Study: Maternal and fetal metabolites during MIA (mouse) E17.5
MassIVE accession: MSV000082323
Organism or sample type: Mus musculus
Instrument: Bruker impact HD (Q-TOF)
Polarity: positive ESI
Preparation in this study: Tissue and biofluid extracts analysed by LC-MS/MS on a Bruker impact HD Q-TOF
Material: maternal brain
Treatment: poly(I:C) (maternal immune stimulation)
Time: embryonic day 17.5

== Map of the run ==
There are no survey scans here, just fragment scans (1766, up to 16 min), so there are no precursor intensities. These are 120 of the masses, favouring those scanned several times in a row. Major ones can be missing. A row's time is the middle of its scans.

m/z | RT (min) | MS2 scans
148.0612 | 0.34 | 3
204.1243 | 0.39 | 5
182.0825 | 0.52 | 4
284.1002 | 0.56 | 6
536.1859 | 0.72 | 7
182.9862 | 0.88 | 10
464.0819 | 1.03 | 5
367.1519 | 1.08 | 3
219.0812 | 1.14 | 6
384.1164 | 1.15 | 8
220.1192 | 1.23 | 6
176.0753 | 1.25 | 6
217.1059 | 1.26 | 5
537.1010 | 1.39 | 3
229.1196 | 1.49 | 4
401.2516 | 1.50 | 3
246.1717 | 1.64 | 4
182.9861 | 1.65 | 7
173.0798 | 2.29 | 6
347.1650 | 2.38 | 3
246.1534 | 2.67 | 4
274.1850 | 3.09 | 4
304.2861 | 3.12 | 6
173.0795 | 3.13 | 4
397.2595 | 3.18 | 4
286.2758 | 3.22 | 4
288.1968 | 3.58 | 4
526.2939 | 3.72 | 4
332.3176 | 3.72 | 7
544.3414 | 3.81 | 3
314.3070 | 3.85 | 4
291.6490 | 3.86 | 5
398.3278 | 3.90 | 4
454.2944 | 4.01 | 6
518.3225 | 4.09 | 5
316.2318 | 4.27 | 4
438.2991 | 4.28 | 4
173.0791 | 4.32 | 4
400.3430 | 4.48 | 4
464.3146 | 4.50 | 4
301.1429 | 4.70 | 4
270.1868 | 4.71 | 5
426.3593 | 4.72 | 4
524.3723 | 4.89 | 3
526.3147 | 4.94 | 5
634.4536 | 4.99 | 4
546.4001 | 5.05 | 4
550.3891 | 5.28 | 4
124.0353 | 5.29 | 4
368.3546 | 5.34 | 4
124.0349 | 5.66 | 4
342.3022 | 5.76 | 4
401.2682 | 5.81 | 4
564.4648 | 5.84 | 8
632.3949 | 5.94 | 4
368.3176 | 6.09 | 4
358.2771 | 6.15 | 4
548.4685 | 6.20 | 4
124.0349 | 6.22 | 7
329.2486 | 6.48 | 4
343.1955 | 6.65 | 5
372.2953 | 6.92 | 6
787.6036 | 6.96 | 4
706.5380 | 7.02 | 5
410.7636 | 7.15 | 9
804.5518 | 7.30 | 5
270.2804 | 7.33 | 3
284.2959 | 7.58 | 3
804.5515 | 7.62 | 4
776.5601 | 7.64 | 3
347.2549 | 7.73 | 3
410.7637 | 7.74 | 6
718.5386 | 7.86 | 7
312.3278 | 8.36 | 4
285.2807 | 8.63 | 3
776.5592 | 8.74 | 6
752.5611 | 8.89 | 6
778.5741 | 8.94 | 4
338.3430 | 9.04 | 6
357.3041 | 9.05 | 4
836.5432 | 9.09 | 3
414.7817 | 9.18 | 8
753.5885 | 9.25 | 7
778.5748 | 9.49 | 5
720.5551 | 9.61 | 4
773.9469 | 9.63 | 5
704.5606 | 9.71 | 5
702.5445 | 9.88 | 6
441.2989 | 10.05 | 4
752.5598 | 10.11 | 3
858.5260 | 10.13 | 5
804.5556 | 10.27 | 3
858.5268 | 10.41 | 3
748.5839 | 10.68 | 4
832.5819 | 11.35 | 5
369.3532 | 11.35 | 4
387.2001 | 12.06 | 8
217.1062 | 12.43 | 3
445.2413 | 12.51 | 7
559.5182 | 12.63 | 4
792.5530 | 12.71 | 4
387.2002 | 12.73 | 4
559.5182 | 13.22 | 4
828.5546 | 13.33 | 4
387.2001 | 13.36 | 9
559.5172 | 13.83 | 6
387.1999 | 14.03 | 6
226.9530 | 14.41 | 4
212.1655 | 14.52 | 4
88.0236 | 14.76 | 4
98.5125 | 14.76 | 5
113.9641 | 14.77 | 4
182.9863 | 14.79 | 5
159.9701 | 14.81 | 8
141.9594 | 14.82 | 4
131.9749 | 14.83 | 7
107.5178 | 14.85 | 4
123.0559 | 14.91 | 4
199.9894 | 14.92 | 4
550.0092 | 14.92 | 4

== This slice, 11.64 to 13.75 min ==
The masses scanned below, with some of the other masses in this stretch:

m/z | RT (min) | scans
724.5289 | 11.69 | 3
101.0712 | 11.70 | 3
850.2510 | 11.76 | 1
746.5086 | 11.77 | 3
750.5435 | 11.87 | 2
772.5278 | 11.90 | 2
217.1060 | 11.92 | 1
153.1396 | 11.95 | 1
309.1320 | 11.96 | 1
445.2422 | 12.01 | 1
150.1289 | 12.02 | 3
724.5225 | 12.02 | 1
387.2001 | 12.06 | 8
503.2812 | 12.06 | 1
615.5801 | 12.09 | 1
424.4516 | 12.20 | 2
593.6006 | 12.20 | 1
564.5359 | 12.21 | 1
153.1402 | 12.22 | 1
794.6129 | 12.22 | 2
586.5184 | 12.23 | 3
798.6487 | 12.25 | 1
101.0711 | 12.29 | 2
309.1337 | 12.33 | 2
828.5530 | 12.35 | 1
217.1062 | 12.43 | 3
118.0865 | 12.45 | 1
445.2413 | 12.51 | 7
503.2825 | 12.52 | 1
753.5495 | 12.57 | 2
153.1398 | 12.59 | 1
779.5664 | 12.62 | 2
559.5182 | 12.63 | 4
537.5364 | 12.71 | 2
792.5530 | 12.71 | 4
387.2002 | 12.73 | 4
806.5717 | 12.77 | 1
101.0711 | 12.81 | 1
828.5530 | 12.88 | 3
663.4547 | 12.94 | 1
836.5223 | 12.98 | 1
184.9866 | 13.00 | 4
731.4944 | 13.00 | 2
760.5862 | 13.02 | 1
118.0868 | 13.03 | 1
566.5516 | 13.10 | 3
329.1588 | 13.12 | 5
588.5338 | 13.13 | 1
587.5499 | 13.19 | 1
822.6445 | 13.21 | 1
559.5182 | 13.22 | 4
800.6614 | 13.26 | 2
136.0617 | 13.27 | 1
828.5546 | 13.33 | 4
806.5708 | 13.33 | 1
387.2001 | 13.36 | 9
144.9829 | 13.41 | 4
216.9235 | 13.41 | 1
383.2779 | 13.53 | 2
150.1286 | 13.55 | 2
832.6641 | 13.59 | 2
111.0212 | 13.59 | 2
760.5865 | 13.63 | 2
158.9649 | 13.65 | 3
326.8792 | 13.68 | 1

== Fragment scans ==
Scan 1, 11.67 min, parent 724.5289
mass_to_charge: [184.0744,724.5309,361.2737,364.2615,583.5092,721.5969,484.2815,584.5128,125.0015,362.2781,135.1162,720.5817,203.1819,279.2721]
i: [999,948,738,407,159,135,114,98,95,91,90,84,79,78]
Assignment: Composition C41H75NO7P+; not identified further. Likely class: Glycerophospholipids.
Assigned peaks: 135.1162 C10H15+; 184.0744 C5H15NO4P+; 361.2737 C23H37O3+; 364.2615 C18H39NO4P+; 484.2815 C25H43NO6P+; 583.5092 C39H67O3+; 724.5309 precursor

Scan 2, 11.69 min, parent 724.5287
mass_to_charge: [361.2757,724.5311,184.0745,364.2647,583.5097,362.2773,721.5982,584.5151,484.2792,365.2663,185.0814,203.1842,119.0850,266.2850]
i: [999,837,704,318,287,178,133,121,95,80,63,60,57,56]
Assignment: Composition C41H75NO7P+; not identified further. Likely class: Glycerophospholipids.
Assigned peaks: 119.0850 C9H11+; 184.0745 C5H15NO4P+; 185.0814 C9H13O4+; 266.2850 C18H36N+; 361.2757 C23H37O3+; 364.2647 C25H34NO+; 583.5097 C39H67O3+; 724.5311 precursor

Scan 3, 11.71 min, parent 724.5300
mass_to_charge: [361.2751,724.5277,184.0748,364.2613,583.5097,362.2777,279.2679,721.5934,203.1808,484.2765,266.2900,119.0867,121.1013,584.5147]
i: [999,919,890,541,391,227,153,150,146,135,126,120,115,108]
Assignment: Composition C41H75NO7P+; not identified further. Likely class: Glycerophospholipids.
Assigned peaks: 119.0867 C9H11+; 121.1013 C9H13+; 184.0748 C5H15NO4P+; 203.1808 C15H23+; 279.2679 C19H35O+; 361.2751 C23H37O3+; 364.2613 C18H39NO4P+; 583.5097 C39H67O3+; 724.5277 precursor

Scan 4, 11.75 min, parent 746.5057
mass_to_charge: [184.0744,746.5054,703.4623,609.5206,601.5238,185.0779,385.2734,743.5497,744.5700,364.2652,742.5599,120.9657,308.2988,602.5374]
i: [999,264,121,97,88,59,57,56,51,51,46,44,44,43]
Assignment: Ion formula probably C41H74NNaO7P+. Likely class: Glycerophospholipids. A better scan would help confirm this.
Assigned peaks: 364.2652 C25H34NO+; 601.5238 C39H69O4+; 609.5206 C39H70NaO3+; 746.5054 precursor

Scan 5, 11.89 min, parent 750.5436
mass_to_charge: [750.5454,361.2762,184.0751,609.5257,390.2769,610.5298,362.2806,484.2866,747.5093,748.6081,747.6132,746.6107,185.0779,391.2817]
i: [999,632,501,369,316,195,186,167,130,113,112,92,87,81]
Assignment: Composition C43H77NO7P+; not identified further. Likely class: Glycerophospholipids.
Assigned peaks: 184.0751 C12H10NO+; 361.2762 C23H37O3+; 390.2769 C20H41NO4P+; 609.5257 C41H69O3+; 610.5298 C37H73NO3P+; 750.5454 precursor

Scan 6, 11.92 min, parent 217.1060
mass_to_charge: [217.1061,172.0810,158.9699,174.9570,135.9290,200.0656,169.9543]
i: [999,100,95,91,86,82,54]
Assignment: Likely inorganic or metal-containing ion. A better scan would help confirm this.

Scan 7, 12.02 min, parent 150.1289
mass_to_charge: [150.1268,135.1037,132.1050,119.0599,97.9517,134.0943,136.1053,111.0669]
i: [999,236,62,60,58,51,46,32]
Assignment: Composition C10H16N+; not identified further. A better scan would help confirm this.

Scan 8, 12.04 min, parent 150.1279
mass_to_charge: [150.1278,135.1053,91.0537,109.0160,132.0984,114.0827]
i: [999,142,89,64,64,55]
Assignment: Composition C10H16N+; not identified further.
Assigned peaks: 91.0537 C7H7+ loss of C3H9N; 135.1053 C9H13N+•; 150.1278 precursor

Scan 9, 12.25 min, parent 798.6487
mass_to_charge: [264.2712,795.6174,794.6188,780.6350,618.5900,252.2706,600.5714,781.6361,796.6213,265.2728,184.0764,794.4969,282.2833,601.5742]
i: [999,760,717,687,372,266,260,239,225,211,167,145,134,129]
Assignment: Ion formula probably C46H88NO9+. A better scan would help confirm this.

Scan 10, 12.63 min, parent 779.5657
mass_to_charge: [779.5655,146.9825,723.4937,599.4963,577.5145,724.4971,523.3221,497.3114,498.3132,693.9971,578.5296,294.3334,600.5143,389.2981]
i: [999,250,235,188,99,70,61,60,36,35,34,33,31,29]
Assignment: Not annotated.

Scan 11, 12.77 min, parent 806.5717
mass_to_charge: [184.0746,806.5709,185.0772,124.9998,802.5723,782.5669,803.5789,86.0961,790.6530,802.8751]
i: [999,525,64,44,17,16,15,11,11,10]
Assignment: phosphatidylcholine; PC 38:6; C46H80NO8P; [M+H]+.
Assigned peaks: 124.9998 C2H6O4P+; 184.0746 C5H15NO4P+; 806.5709 precursor

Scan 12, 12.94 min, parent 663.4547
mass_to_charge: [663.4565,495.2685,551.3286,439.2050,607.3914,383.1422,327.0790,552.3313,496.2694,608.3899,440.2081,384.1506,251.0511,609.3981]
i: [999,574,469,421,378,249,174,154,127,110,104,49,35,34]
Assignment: [M+H]+, C42H63O4P, CC(C)(C)c1ccc(OP(=O)(Oc2ccc(C(C)(C)C)cc2C(C)(C)C)Oc2ccc(C(C)(C)C)cc2C(C)(C)C)c(C(C)(C)C)c1, Tris(2,4-di-tert-butylphenyl)phosphate [level 2]. Class: Organic acids and derivatives / Organic phosphoric acids and derivatives.
Assigned peaks: 327.0790 C18H16O4P+; 383.1422 C22H24O4P+; 439.2050 C26H32O4P+; 495.2685 C30H40O4P+; 551.3286 C34H48O4P+; 607.3914 C38H56O4P+ loss of C4H8; 663.4565 precursor

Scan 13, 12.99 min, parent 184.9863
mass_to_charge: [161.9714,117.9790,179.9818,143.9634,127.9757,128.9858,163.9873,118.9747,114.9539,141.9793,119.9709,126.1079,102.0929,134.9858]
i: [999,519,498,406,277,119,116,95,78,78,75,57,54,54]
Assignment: Likely inorganic or metal-containing ion.

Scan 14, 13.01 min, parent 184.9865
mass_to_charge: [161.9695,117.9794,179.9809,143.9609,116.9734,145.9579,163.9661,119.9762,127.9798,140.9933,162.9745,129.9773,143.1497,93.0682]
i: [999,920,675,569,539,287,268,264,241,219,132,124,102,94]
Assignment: Likely inorganic or metal-containing ion.

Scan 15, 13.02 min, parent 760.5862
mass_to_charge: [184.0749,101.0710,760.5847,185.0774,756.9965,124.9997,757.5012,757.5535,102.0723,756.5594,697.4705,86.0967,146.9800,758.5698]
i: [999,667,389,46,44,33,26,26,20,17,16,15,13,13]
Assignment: Lipid: PC 34:1 (C42H82NO8P, [M+H]+).

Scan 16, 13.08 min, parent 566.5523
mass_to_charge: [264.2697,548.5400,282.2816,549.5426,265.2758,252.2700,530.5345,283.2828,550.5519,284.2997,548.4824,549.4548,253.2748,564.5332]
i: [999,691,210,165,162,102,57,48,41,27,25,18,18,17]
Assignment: ceramide; Cer 18:1;O2/18:0; C36H71NO3; [M+H]+. Double-bond positions are not determined.
Assigned peaks: 252.2700 C17H34N+; 264.2697 C18H34N+; 548.5400 C36H70NO2+ loss of H2O

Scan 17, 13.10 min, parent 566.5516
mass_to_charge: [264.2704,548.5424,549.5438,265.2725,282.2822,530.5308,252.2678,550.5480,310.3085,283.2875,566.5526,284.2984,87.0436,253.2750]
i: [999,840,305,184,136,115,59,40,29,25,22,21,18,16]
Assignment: Cer 18:1;O2/18:0, C36H71NO3, [M+H]+; ceramide by its class-specific fragments.
Assigned peaks: 252.2678 C17H34N+; 264.2704 C18H34N+; 530.5308 C36H68NO+ loss of 2 H2O; 548.5424 C36H70NO2+ loss of H2O; 566.5526 precursor

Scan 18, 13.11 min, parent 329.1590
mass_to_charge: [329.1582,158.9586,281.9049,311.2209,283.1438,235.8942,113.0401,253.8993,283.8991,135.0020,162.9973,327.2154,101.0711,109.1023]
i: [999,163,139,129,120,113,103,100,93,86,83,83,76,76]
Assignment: By mass alone: 109.1023 C8H13+, 101.0711 C4H9N2O+.

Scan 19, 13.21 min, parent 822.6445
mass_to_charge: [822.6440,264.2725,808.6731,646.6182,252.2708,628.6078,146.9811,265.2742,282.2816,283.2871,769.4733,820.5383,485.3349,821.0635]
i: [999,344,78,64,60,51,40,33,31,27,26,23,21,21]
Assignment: Composition C46H89NNaO9+; not identified further. This ion alone may not settle the call.

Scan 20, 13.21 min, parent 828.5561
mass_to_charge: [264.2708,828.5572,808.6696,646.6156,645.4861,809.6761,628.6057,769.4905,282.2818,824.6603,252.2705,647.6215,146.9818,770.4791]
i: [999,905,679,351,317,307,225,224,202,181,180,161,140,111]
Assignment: Ion formula probably C46H80NNaO8P+.

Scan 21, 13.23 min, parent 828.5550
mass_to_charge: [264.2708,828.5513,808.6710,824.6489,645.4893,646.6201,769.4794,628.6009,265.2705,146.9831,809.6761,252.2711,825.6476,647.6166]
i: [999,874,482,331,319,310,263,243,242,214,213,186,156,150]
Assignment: Likely formula C46H80NO8P ([M+Na]+, ion C46H80NNaO8P+).

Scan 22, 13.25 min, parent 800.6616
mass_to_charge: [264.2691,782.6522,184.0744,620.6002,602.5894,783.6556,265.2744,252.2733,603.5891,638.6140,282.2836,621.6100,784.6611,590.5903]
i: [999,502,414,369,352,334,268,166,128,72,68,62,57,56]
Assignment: [M+H]+ of C46H89NO9. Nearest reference: HexCer 40:1;O3; the fit is partial. Compound class: hexosylceramide.
Assigned peaks: 264.2691 C18H34N+; 590.5903 C39H76NO2+; 620.6002 C40H78NO3+

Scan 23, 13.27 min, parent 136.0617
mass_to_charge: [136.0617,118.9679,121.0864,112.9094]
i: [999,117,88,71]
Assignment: Composition C5H6N5+; not identified further.

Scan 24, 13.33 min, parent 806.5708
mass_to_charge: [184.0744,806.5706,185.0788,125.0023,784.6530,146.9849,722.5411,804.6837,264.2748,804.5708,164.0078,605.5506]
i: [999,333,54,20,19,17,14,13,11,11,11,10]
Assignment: Level 3: PC 38:6 | C46H80NO8P | [M+H]+.
Assigned peaks: 184.0744 C5H15NO4P+; 806.5706 precursor

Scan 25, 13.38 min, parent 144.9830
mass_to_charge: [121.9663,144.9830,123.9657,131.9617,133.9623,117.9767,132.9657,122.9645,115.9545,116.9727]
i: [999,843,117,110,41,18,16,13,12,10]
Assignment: Likely inorganic or metal-containing ion.

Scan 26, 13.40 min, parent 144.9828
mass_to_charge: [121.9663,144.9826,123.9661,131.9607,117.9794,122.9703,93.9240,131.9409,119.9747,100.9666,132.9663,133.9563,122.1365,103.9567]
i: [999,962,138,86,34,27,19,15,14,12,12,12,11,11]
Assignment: Likely inorganic or metal-containing ion.

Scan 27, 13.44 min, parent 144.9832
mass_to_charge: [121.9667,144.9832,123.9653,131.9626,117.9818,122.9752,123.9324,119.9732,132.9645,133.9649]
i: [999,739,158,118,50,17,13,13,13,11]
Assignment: Likely inorganic or metal-containing ion.

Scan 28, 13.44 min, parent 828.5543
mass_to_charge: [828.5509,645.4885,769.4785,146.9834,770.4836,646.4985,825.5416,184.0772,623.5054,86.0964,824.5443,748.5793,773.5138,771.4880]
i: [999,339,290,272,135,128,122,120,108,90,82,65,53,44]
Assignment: Likely formula C46H80NO8P ([M+Na]+, ion C46H80NNaO8P+). Likely class: Glycerophospholipids.
Assigned peaks: 86.0964 C5H12N+; 184.0772 C12H10NO+; 769.4785 C43H71NaO8P+ loss of C3H9N; 828.5509 precursor

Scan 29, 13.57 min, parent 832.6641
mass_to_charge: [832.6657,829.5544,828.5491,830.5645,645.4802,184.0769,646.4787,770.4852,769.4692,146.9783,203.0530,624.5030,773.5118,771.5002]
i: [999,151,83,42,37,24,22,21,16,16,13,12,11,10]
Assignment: Ion formula probably C48H91NNaO8+.

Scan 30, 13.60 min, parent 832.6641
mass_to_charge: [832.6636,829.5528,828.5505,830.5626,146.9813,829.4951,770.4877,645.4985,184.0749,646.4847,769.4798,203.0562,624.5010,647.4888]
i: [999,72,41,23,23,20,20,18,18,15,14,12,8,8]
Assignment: Ion formula probably C48H91NNaO8+.

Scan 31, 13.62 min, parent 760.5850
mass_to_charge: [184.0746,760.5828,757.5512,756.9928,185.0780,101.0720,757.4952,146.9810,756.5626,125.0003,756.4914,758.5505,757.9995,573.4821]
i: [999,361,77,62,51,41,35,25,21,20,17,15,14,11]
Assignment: Probably PC 34:1, C42H82NO8P, as [M+H]+. A better scan would help confirm this.
Assigned peaks: 184.0746 C5H15NO4P+; 760.5828 precursor

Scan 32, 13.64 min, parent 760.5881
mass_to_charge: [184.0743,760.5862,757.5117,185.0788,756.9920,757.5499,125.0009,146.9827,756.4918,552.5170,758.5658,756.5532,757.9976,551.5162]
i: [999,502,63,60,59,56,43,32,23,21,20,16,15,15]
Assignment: Probably PC 34:1, C42H82NO8P, as [M+H]+. A better scan would help confirm this.
Assigned peaks: 125.0009 C2H6O4P+; 184.0743 C5H15NO4P+; 760.5862 precursor

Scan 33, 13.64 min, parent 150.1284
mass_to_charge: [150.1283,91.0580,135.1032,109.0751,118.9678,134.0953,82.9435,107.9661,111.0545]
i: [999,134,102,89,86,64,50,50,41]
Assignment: Ion formula probably C10H16N+. A better scan would help confirm this.

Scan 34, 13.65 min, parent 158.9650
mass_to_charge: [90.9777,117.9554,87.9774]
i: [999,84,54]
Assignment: Likely salt cluster ion. A better scan would help confirm this.

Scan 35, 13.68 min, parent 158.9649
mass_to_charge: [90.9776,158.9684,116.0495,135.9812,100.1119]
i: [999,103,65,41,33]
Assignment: Likely salt cluster ion. A better scan would help confirm this.

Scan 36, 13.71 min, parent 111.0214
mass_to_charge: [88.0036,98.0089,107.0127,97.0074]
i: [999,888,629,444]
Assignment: Ion formula probably C2H8O3P+. A better scan would help confirm this.

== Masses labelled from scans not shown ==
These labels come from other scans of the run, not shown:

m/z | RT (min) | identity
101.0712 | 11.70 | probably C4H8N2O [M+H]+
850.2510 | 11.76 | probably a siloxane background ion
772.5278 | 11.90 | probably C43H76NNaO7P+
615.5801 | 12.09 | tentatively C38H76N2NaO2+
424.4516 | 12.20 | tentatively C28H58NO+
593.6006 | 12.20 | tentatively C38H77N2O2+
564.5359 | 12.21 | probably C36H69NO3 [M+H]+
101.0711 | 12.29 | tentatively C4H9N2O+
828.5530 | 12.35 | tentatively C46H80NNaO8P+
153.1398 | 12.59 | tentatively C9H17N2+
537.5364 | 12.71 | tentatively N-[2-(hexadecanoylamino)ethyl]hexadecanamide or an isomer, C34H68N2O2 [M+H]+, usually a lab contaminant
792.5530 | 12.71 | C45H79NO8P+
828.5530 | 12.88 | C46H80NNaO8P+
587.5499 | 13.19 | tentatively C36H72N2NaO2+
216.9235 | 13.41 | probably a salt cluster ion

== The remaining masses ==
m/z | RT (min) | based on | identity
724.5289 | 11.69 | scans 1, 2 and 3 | C41H75NO7P+
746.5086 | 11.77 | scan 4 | tentatively C41H74NNaO7P+
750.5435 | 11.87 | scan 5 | C43H77NO7P+
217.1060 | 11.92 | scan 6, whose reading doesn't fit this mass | no label
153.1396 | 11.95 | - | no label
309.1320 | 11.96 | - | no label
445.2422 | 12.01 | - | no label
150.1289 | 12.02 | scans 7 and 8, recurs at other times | probably C10H16N+ (perhaps background, or a peak's tail)
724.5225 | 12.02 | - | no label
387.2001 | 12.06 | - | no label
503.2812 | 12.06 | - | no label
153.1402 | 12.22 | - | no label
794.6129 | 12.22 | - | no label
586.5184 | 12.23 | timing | probably [M+Na]+ of the molecule that gives 564.5359 (C36H69NO3)
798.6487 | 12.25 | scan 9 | tentatively C46H88NO9+
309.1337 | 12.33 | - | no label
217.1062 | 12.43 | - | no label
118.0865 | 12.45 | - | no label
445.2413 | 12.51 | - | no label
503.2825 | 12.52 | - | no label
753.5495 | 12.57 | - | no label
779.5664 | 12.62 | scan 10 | no label
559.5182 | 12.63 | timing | probably [M+Na]+ of the molecule that gives 537.5364 (tentatively N-[2-(hexadecanoylamino)ethyl]hexadecanamide or an isomer), usually a lab contaminant
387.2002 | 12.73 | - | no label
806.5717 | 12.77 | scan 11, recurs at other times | PC 38:6, C46H80NO8P [M+H]+ (perhaps background, or a peak's tail)
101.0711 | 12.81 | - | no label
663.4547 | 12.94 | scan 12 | putatively Tris(2,4-di-tert-butylphenyl)phosphate, C42H63O4P [M+H]+, usually a lab contaminant
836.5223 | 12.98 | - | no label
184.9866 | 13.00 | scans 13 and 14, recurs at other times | probably an inorganic or metal-containing ion (perhaps background, or a peak's tail)
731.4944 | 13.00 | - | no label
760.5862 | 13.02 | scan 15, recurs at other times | PC 34:1, C42H82NO8P [M+H]+ (perhaps background, or a peak's tail)
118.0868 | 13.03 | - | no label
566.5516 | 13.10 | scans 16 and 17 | Cer 18:1;O2/18:0, C36H71NO3 [M+H]+
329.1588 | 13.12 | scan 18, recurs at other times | no label (perhaps background, or a peak's tail)
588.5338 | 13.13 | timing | probably [M+Na]+ of the molecule that gives 566.5516 (Cer 18:1;O2/18:0)
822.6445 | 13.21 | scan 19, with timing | probably [M+Na]+ of the molecule that gives 800.6614 (tentatively HexCer 40:1;O3 or an isomer)
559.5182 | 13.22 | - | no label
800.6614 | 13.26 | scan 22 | tentatively HexCer 40:1;O3 or an isomer, C46H89NO9 [M+H]+
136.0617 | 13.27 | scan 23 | probably C5H6N5+
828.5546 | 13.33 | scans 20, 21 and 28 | probably C46H80NO8P [M+Na]+
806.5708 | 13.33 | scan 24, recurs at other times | PC 38:6, C46H80NO8P [M+H]+ (perhaps background, or a peak's tail)
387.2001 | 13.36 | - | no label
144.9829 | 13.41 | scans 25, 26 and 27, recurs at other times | probably an inorganic or metal-containing ion (perhaps background, or a peak's tail)
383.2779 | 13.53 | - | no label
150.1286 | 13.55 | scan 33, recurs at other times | tentatively C10H16N+ (perhaps background, or a peak's tail)
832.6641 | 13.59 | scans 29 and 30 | tentatively C48H91NNaO8+
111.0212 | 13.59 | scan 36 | tentatively C2H8O3P+
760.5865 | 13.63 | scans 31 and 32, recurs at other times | likely PC 34:1, C42H82NO8P [M+H]+ (perhaps background, or a peak's tail)
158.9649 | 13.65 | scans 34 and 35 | probably a salt cluster ion
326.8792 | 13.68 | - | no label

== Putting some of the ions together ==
- At 12.21 min, 2 masses probably come from one molecule, C36H69NO3: 564.5359 [M+H]+ and 586.5184 [M+Na]+.
- At 12.71 min, 2 masses probably come from one molecule, tentatively N-[2-(hexadecanoylamino)ethyl]hexadecanamide or an isomer (C34H68N2O2), usually a lab contaminant: 537.5364 [M+H]+ and 559.5182 [M+Na]+.
- At 13.10 min, 2 masses probably come from one molecule, Cer 18:1;O2/18:0 (C36H71NO3): 566.5516 [M+H]+ and 588.5338 [M+Na]+.
- At 13.26 min, 2 masses probably come from one molecule, tentatively HexCer 40:1;O3 or an isomer (C46H89NO9): 800.6614 [M+H]+ and 822.6445 [M+Na]+.